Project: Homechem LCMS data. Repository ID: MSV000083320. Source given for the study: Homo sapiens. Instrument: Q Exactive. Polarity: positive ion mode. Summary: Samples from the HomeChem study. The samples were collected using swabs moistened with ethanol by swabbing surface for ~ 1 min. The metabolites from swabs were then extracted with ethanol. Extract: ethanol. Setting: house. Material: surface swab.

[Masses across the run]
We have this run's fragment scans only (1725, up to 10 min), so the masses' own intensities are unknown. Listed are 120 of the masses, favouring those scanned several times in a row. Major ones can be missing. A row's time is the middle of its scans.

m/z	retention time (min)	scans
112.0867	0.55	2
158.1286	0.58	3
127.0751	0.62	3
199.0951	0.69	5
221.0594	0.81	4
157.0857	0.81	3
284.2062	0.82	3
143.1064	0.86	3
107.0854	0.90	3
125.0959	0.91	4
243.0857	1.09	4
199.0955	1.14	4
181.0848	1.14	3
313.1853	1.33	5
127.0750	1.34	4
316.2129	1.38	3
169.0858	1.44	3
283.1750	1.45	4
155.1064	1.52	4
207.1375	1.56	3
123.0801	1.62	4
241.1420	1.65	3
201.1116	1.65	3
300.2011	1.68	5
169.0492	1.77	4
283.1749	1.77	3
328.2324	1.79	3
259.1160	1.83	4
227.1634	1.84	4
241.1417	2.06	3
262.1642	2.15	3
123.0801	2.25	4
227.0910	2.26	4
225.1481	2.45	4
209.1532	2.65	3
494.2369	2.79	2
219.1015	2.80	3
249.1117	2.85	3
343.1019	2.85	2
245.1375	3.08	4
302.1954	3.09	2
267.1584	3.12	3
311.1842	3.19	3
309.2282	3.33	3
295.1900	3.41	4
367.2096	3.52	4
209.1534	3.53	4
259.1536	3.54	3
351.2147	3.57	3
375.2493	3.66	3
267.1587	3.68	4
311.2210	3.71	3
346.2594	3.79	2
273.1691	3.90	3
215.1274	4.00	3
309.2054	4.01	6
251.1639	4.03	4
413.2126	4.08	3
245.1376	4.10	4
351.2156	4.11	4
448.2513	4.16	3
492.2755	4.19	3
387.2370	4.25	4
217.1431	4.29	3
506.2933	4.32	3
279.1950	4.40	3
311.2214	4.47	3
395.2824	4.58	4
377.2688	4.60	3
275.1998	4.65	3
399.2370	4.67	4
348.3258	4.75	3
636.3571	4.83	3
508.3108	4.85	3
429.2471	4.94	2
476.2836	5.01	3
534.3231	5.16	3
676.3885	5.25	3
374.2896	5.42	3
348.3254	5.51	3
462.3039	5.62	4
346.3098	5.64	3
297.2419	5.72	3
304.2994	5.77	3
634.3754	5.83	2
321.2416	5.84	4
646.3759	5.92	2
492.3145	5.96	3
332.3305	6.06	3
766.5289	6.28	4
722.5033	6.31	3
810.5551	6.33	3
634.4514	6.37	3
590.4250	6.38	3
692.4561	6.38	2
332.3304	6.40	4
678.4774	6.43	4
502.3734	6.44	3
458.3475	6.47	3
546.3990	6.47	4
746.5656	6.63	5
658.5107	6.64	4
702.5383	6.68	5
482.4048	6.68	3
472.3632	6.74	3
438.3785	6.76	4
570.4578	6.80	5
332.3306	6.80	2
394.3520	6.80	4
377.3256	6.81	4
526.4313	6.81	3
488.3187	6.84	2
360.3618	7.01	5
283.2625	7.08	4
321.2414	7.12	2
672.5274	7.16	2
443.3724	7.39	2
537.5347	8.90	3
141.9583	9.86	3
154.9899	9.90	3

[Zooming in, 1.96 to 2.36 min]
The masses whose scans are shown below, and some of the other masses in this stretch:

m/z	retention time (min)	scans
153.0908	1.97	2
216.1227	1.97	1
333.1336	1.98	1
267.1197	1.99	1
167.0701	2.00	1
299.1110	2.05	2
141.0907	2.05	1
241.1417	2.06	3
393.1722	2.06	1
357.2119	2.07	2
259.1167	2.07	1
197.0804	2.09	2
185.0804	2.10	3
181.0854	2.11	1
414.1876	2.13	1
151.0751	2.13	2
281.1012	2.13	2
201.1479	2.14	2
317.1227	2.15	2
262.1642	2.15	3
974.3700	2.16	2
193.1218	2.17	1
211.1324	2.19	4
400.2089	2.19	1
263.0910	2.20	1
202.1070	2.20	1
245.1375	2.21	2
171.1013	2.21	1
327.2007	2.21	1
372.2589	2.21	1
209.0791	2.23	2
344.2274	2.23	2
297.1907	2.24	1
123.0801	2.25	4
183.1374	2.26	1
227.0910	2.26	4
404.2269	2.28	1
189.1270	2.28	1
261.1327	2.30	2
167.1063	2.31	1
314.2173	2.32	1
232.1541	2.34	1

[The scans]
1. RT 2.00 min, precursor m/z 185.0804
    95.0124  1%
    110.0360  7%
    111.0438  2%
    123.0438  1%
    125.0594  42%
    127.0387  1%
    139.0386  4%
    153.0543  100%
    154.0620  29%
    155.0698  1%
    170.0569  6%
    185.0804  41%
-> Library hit: 3,4,5-Trimethoxyphenol; C9H12O4; [M+H]+; COc1cc(O)cc(OC)c1OC. (Benzenoids / Phenols).
Assigned peaks: m/z 111.0438 C6H7O2+; m/z 123.0438 C7H7O2+; m/z 125.0594 C7H9O2+; m/z 127.0387 C6H7O3+; m/z 139.0386 C7H7O3+; m/z 153.0543 C8H9O3+; m/z 154.0620 C8H10O3+•; m/z 155.0698 C8H11O3+; m/z 185.0804 C9H13O4+ precursor

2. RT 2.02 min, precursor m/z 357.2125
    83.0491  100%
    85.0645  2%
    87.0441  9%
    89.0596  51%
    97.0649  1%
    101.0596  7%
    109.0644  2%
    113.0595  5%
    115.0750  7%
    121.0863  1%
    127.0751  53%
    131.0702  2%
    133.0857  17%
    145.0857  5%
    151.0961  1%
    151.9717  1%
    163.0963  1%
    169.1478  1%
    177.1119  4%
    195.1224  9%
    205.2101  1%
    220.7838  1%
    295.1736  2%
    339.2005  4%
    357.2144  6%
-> Ion C15H33O9+, likely [M+H]+ of C15H32O9; structure open. Class: Organooxygen compounds.
Assigned peaks: m/z 83.0491 C5H7O+; m/z 87.0441 C4H7O2+; m/z 89.0596 C4H9O2+; m/z 101.0596 C5H9O2+; m/z 113.0595 C6H9O2+; m/z 115.0750 C6H11O2+; m/z 127.0751 C7H11O2+; m/z 133.0857 C6H13O3+; m/z 145.0857 C7H13O3+; m/z 177.1119 C8H17O4+; m/z 195.1224 C8H19O5+; m/z 357.2144 C15H33O9+ precursor

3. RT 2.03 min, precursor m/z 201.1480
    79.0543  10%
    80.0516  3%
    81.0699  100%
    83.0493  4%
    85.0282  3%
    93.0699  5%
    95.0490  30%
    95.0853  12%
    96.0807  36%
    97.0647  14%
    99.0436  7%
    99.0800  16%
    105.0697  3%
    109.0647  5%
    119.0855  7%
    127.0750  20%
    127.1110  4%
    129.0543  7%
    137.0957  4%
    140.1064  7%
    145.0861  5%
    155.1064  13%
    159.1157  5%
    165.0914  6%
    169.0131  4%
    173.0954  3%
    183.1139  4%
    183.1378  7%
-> Ion C11H21O3+, likely [M+H]+ of C11H20O3; structure open.
Assigned peaks: m/z 79.0543 C6H7+; m/z 81.0699 C6H9+; m/z 93.0699 C7H9+; m/z 95.0490 C6H7O+; m/z 95.0853 C7H11+; m/z 97.0647 C6H9O+; m/z 99.0436 C5H7O2+; m/z 99.0800 C6H11O+; m/z 109.0647 C7H9O+; m/z 119.0855 C9H11+; m/z 127.0750 C7H11O2+; m/z 129.0543 C6H9O3+; m/z 137.0957 C9H13O+; m/z 145.0861 C7H13O3+; m/z 155.1064 C9H15O2+; m/z 183.1378 C11H19O2+

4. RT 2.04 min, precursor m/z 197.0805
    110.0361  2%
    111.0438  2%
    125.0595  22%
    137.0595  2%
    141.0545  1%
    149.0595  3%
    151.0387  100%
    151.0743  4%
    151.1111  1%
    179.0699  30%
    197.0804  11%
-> Ion formula C10H13O4+; adduct and structure open. Class: Organooxygen compounds.
Assigned peaks: m/z 125.0595 C7H9O2+; m/z 151.0387 C8H7O3+; m/z 151.0743 C9H11O2+; m/z 179.0699 C10H11O3+; m/z 197.0804 C10H13O4+ precursor

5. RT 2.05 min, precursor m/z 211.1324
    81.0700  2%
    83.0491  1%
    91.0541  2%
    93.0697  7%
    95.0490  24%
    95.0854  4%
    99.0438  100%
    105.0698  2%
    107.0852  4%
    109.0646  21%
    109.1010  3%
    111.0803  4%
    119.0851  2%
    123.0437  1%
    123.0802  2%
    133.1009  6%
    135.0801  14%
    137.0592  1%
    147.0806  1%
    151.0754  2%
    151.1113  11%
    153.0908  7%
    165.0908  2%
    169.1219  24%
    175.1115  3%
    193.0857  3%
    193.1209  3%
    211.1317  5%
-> Ion formula C12H19O3+; adduct and structure open.
Assigned peaks: m/z 93.0697 C7H9+; m/z 95.0490 C6H7O+; m/z 99.0438 C5H7O2+; m/z 109.0646 C7H9O+; m/z 133.1009 C10H13+; m/z 151.1113 C10H15O+; m/z 153.0908 C9H13O2+; m/z 169.1219 C10H17O2+; m/z 211.1317 C12H19O3+ precursor

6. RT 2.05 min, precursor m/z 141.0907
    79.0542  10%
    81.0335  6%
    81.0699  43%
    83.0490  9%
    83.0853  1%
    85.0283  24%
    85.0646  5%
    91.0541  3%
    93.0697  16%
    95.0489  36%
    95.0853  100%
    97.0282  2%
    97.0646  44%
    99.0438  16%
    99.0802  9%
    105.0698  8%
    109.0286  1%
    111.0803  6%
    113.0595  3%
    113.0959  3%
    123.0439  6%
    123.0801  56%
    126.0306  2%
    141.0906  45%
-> Ion formula C8H13O2+; adduct and structure open.
Candidates, with the chance of each: 3-(oxan-2-yl)propanoic acid, O=C(O)CCC1CCCCO1 as [M+H-H2O]+ 22%; Dimedone, CC1(C)CC(=O)CC(=O)C1 as [M+H]+ 10%; 5-(1-hydroxy-2-methylpropyl)oxolan-2-one, CC(C)C(O)C1CCC(=O)O1 as [M+H-H2O]+ 6%; not listed 62%
Assigned peaks: m/z 79.0542 C6H7+; m/z 81.0335 C5H5O+; m/z 81.0699 C6H9+; m/z 83.0490 C5H7O+; m/z 85.0283 C4H5O2+; m/z 85.0646 C5H9O+; m/z 93.0697 C7H9+; m/z 95.0489 C6H7O+; m/z 95.0853 C7H11+; m/z 97.0646 C6H9O+; m/z 99.0438 C5H7O2+; m/z 99.0802 C6H11O+; m/z 105.0698 C8H9+; m/z 111.0803 C7H11O+; m/z 123.0801 C8H11O+; m/z 141.0906 C8H13O2+ precursor

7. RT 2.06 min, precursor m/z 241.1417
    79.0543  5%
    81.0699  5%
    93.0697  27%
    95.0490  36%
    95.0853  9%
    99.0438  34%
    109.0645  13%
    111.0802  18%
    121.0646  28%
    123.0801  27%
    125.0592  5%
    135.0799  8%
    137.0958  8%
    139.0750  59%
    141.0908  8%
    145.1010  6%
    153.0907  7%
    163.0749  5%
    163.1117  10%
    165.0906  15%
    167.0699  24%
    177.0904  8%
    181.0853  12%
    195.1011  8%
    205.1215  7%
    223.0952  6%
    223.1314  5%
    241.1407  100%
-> Precursor loses 2 H2O to 205.1215, C2H6O to 195.1011, C6H10O4 to 95.0853. Small ions: 163.1117 C11H15O+, 141.0908 C8H13O2+, 137.0958 C9H13O+, 125.0592 C7H9O2+, 123.0801 C8H11O+, 121.0646 C8H9O+, 111.0802 C7H11O+, 109.0645 C7H9O+, 99.0438 C5H7O2+, 95.0853 C7H11+, 95.0490 C6H7O+, 93.0697 C7H9+, 81.0699 C6H9+, 79.0543 C6H7+.

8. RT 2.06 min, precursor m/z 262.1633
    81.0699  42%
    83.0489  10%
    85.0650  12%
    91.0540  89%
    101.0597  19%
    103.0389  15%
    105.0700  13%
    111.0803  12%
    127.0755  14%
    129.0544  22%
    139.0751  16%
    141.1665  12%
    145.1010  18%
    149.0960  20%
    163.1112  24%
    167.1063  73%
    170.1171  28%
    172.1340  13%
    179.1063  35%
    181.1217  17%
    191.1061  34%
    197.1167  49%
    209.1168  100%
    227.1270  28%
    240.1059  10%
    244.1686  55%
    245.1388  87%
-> Ion formula C12H24NO5+; adduct and structure open.
Assigned peaks: m/z 81.0699 C6H9+; m/z 83.0489 C5H7O+; m/z 85.0650 C5H9O+; m/z 91.0540 C7H7+; m/z 101.0597 C5H9O2+; m/z 103.0389 C4H7O3+; m/z 105.0700 C8H9+; m/z 111.0803 C7H11O+; m/z 127.0755 C7H11O2+; m/z 129.0544 C6H9O3+; m/z 139.0751 C8H11O2+; m/z 145.1010 C11H13+; m/z 149.0960 C10H13O+; m/z 163.1112 C11H15O+; m/z 167.1063 C10H15O2+; m/z 170.1171 C9H16NO2+; m/z 179.1063 C11H15O2+; m/z 181.1217 C11H17O2+; m/z 191.1061 C12H15O2+; m/z 197.1167 C11H17O3+; m/z 209.1168 C12H17O3+; m/z 227.1270 C12H19O4+; m/z 245.1388 C12H21O5+

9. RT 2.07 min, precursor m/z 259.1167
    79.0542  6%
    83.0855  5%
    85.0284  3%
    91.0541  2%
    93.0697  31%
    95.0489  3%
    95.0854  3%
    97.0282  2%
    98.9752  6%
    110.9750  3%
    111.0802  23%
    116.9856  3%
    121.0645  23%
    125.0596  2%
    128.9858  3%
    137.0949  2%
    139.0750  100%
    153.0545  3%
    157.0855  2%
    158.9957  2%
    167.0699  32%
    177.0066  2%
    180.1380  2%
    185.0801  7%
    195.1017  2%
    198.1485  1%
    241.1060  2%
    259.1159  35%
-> Ion formula C12H19O6+; adduct and structure open. A better scan would help confirm this.
Assigned peaks: m/z 79.0542 C6H7+; m/z 83.0855 C6H11+; m/z 93.0697 C7H9+; m/z 111.0802 C7H11O+; m/z 121.0645 C8H9O+; m/z 139.0750 C8H11O2+; m/z 167.0699 C9H11O3+; m/z 185.0801 C9H13O4+; m/z 259.1159 C12H19O6+ precursor

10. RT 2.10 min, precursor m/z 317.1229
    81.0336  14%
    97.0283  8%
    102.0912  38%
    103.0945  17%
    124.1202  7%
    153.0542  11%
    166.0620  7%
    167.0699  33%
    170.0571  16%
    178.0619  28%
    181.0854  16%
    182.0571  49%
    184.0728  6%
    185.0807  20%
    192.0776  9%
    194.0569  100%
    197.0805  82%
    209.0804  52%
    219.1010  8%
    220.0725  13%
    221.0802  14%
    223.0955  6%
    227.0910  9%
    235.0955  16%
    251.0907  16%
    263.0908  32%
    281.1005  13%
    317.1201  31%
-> Ion C14H21O8+, likely [M+H]+ of C14H20O8; structure open.
Assigned peaks: m/z 81.0336 C5H5O+; m/z 97.0283 C5H5O2+; m/z 153.0542 C8H9O3+; m/z 167.0699 C9H11O3+; m/z 170.0571 C8H10O4+•; m/z 178.0619 C10H10O3+•; m/z 181.0854 C10H13O3+; m/z 182.0571 C9H10O4+•; m/z 185.0807 C9H13O4+; m/z 194.0569 C10H10O4+•; m/z 197.0805 C10H13O4+; m/z 209.0804 C11H13O4+; m/z 219.1010 C13H15O3+; m/z 220.0725 C12H12O4+•; m/z 221.0802 C12H13O4+; m/z 223.0955 C12H15O4+; m/z 227.0910 C11H15O5+; m/z 235.0955 C13H15O4+; m/z 251.0907 C13H15O5+; m/z 263.0908 C14H15O5+; m/z 281.1005 C14H17O6+; m/z 317.1201 C14H21O8+ precursor

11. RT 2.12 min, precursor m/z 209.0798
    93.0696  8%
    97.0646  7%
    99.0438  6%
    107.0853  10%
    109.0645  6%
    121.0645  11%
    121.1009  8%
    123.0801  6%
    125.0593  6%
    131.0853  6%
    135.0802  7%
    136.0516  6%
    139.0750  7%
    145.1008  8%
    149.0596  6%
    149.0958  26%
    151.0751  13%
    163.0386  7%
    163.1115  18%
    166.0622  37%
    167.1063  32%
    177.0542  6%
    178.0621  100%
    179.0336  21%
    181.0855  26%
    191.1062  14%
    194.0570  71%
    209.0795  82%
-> Ion formula probably C11H13O4+.
Assigned peaks: m/z 93.0696 C7H9+; m/z 97.0646 C6H9O+; m/z 99.0438 C5H7O2+; m/z 107.0853 C8H11+; m/z 109.0645 C7H9O+; m/z 121.0645 C8H9O+; m/z 121.1009 C9H13+; m/z 123.0801 C8H11O+; m/z 125.0593 C7H9O2+; m/z 131.0853 C10H11+; m/z 139.0750 C8H11O2+; m/z 149.0596 C9H9O2+; m/z 151.0751 C9H11O2+; m/z 163.0386 C9H7O3+; m/z 166.0622 C9H10O3+•; m/z 177.0542 C10H9O3+; m/z 178.0621 C10H10O3+•; m/z 179.0336 C9H7O4+; m/z 181.0855 C10H13O3+; m/z 194.0570 C10H10O4+•; m/z 209.0795 C11H13O4+ precursor

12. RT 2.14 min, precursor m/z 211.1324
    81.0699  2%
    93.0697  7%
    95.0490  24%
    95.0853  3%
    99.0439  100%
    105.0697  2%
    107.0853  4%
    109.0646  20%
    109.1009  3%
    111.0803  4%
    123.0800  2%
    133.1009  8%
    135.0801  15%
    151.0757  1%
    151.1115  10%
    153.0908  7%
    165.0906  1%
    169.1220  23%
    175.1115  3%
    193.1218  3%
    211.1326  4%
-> Ion formula C12H19O3+; adduct and structure open.
Assigned peaks: m/z 93.0697 C7H9+; m/z 95.0490 C6H7O+; m/z 99.0439 C5H7O2+; m/z 109.0646 C7H9O+; m/z 133.1009 C10H13+; m/z 151.1115 C10H15O+; m/z 153.0908 C9H13O2+; m/z 169.1220 C10H17O2+; m/z 211.1326 C12H19O3+ precursor

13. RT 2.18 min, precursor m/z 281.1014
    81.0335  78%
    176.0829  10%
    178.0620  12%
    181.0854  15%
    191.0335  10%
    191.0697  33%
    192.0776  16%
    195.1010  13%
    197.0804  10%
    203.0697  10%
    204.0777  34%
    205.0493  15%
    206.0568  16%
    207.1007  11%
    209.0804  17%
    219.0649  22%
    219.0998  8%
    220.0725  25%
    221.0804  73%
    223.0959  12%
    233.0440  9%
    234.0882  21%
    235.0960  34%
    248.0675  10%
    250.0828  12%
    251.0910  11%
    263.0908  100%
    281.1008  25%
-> Elutes with scan 10, and together they fit one molecule, C14H20O8, as [M+H]+ there and [M+H-2H2O]+ here. That would make the ion C14H17O6+.
Assigned peaks: m/z 81.0335 C5H5O+; m/z 176.0829 C11H12O2+•; m/z 178.0620 C10H10O3+•; m/z 181.0854 C10H13O3+; m/z 191.0335 C10H7O4+; m/z 191.0697 C11H11O3+; m/z 192.0776 C11H12O3+•; m/z 195.1010 C11H15O3+; m/z 197.0804 C10H13O4+; m/z 203.0697 C12H11O3+; m/z 204.0777 C12H12O3+•; m/z 205.0493 C11H9O4+; m/z 206.0568 C11H10O4+•; m/z 207.1007 C12H15O3+; m/z 209.0804 C11H13O4+; m/z 219.0649 C12H11O4+; m/z 220.0725 C12H12O4+•; m/z 221.0804 C12H13O4+; m/z 223.0959 C12H15O4+; m/z 233.0440 C12H9O5+; m/z 234.0882 C13H14O4+•; m/z 235.0960 C13H15O4+; m/z 250.0828 C13H14O5+•; m/z 251.0910 C13H15O5+; m/z 263.0908 C14H15O5+; m/z 281.1008 C14H17O6+ precursor

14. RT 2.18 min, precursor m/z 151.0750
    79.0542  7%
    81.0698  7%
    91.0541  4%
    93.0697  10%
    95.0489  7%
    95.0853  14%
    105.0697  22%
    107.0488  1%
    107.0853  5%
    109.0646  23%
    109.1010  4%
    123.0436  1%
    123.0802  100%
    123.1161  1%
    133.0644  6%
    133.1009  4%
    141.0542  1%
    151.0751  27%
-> Ion formula C9H11O2+; adduct and structure open. Possibly formed in the source.
Assigned peaks: m/z 79.0542 C6H7+; m/z 81.0698 C6H9+; m/z 93.0697 C7H9+; m/z 95.0489 C6H7O+; m/z 95.0853 C7H11+; m/z 105.0697 C8H9+; m/z 107.0853 C8H11+; m/z 109.0646 C7H9O+; m/z 123.0802 C8H11O+; m/z 133.0644 C9H9O+; m/z 151.0751 C9H11O2+ precursor

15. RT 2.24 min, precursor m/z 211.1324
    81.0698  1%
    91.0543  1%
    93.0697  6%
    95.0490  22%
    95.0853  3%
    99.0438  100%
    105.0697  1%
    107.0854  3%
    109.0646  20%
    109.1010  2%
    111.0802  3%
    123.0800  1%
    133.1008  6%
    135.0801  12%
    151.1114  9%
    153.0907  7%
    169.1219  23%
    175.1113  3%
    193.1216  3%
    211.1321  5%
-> Ion formula C12H19O3+; adduct and structure open.
Assigned peaks: m/z 93.0697 C7H9+; m/z 95.0490 C6H7O+; m/z 99.0438 C5H7O2+; m/z 109.0646 C7H9O+; m/z 133.1008 C10H13+; m/z 151.1114 C10H15O+; m/z 153.0907 C9H13O2+; m/z 169.1219 C10H17O2+; m/z 211.1321 C12H19O3+ precursor

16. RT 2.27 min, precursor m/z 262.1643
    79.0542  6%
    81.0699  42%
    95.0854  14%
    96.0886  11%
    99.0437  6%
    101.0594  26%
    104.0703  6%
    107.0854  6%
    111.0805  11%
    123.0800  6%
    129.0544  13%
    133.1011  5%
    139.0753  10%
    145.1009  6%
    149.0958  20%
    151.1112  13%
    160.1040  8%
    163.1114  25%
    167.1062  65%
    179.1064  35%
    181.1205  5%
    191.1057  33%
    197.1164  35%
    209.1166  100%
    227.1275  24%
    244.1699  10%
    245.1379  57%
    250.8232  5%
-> Ion formula C12H24NO5+; adduct and structure open.
Assigned peaks: m/z 79.0542 C6H7+; m/z 81.0699 C6H9+; m/z 95.0854 C7H11+; m/z 99.0437 C5H7O2+; m/z 101.0594 C5H9O2+; m/z 107.0854 C8H11+; m/z 111.0805 C7H11O+; m/z 123.0800 C8H11O+; m/z 129.0544 C6H9O3+; m/z 133.1011 C10H13+; m/z 139.0753 C8H11O2+; m/z 145.1009 C11H13+; m/z 149.0958 C10H13O+; m/z 151.1112 C10H15O+; m/z 163.1114 C11H15O+; m/z 167.1062 C10H15O2+; m/z 179.1064 C11H15O2+; m/z 191.1057 C12H15O2+; m/z 197.1164 C11H17O3+; m/z 209.1166 C12H17O3+; m/z 227.1275 C12H19O4+; m/z 245.1379 C12H21O5+

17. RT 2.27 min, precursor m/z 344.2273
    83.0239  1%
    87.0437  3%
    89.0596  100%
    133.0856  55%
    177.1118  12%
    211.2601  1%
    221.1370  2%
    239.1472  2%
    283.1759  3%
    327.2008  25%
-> [M+NH4]+ of C14H30O8: heptaethylene glycol, OCCOCCOCCOCCOCCOCCOCCO. Class: Organooxygen compounds.
Candidates for C14H30O8 [M+NH4]+, with the chance of each: heptaethylene glycol, OCCOCCOCCOCCOCCOCCOCCO 96%; not listed 4%
Assigned peaks: m/z 89.0596 C4H9O2+ (piece *CCOCCO); m/z 133.0856 C6H13O3+ (piece *CCOCCOCCO); m/z 177.1118 C8H17O4+ (piece *CCOCCOCCOCCO); m/z 327.2008 C14H31O8+

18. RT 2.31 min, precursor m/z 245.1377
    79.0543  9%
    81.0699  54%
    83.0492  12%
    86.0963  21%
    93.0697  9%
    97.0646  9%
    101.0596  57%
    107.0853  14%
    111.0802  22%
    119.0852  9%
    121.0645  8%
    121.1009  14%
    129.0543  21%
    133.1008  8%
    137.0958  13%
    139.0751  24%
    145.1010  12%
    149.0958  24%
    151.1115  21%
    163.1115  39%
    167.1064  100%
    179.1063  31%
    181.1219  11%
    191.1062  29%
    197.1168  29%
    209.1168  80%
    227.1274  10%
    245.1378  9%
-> The ion is best explained as C12H21O5+.
Assigned peaks: m/z 79.0543 C6H7+; m/z 81.0699 C6H9+; m/z 83.0492 C5H7O+; m/z 93.0697 C7H9+; m/z 97.0646 C6H9O+; m/z 101.0596 C5H9O2+; m/z 107.0853 C8H11+; m/z 111.0802 C7H11O+; m/z 119.0852 C9H11+; m/z 121.0645 C8H9O+; m/z 121.1009 C9H13+; m/z 129.0543 C6H9O3+; m/z 133.1008 C10H13+; m/z 137.0958 C9H13O+; m/z 139.0751 C8H11O2+; m/z 145.1010 C11H13+; m/z 149.0958 C10H13O+; m/z 151.1115 C10H15O+; m/z 163.1115 C11H15O+; m/z 167.1064 C10H15O2+; m/z 179.1063 C11H15O2+; m/z 181.1219 C11H17O2+; m/z 191.1062 C12H15O2+; m/z 197.1168 C11H17O3+; m/z 209.1168 C12H17O3+; m/z 227.1274 C12H19O4+; m/z 245.1378 C12H21O5+ precursor

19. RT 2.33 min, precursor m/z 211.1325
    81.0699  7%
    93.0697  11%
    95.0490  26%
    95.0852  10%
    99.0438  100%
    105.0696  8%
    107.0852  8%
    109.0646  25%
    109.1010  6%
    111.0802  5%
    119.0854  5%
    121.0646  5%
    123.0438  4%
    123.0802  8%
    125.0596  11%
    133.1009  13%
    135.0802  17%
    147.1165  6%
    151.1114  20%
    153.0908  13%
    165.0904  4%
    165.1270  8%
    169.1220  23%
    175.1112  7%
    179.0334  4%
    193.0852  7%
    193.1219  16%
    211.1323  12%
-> Ion formula C12H19O3+; adduct and structure open.
Assigned peaks: m/z 81.0699 C6H9+; m/z 93.0697 C7H9+; m/z 95.0490 C6H7O+; m/z 95.0852 C7H11+; m/z 99.0438 C5H7O2+; m/z 105.0696 C8H9+; m/z 107.0852 C8H11+; m/z 109.0646 C7H9O+; m/z 109.1010 C8H13+; m/z 111.0802 C7H11O+; m/z 119.0854 C9H11+; m/z 121.0646 C8H9O+; m/z 123.0438 C7H7O2+; m/z 123.0802 C8H11O+; m/z 125.0596 C7H9O2+; m/z 133.1009 C10H13+; m/z 147.1165 C11H15+; m/z 151.1114 C10H15O+; m/z 153.0908 C9H13O2+; m/z 165.0904 C10H13O2+; m/z 165.1270 C11H17O+; m/z 169.1220 C10H17O2+; m/z 175.1112 C12H15O+; m/z 193.1219 C12H17O2+; m/z 211.1323 C12H19O3+ precursor

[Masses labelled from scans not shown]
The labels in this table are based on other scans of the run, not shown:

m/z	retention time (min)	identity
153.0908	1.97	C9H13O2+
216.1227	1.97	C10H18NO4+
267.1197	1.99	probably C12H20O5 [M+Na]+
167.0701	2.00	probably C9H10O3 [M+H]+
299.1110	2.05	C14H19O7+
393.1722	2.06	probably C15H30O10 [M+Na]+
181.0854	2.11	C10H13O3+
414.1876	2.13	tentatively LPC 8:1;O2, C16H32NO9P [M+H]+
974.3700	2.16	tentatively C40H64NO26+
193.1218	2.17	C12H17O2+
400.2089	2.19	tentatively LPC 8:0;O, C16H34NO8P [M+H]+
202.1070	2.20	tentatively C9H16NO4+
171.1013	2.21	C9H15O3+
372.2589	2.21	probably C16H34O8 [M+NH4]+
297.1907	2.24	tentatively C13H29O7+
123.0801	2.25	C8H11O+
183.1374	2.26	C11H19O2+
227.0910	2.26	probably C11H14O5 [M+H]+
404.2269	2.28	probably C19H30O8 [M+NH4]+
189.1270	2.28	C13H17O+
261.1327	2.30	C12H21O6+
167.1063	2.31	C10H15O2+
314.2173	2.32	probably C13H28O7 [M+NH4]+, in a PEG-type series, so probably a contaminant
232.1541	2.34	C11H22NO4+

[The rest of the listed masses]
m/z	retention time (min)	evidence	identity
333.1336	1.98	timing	probably [2M+H]+ of the molecule that gives 167.0701 (C9H10O3)
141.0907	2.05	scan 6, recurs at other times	C8H13O2+ (perhaps background, or a peak's tail)
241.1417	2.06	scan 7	unknown
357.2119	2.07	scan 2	probably C15H32O9 [M+H]+
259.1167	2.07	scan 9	probably C12H19O6+
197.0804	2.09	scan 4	C10H13O4+
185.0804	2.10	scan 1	putatively 3,4,5-Trimethoxyphenol, C9H12O4 [M+H]+
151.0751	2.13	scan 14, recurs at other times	C9H11O2+ (perhaps background, or a peak's tail)
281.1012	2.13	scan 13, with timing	probably [M+H-2H2O]+ of the molecule that gives 317.1227 (C14H20O8)
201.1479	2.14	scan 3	probably C11H20O3 [M+H]+
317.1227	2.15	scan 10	probably C14H20O8 [M+H]+
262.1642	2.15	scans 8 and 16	C12H24NO5+
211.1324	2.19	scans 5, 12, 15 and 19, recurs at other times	C12H19O3+ (perhaps background, or a peak's tail)
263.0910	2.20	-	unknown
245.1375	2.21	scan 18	C12H21O5+
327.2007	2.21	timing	probably [M+H]+ of the molecule that gives 344.2274 (heptaethylene glycol), usually a lab contaminant
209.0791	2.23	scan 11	tentatively C11H13O4+
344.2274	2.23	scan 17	heptaethylene glycol, C14H30O8 [M+NH4]+, usually a lab contaminant

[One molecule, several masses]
- At 2.00 min, 2 masses probably come from one molecule, C9H10O3: 167.0701 [M+H]+ and 333.1336 [2M+H]+.
- At 2.15 min, 2 masses probably come from one molecule, C14H20O8: 317.1227 [M+H]+ and 281.1012 [M+H-2H2O]+.
- At 2.23 min, 2 masses probably come from one molecule, heptaethylene glycol (C14H30O8), usually a lab contaminant: 344.2274 [M+NH4]+ and 327.2007 [M+H]+.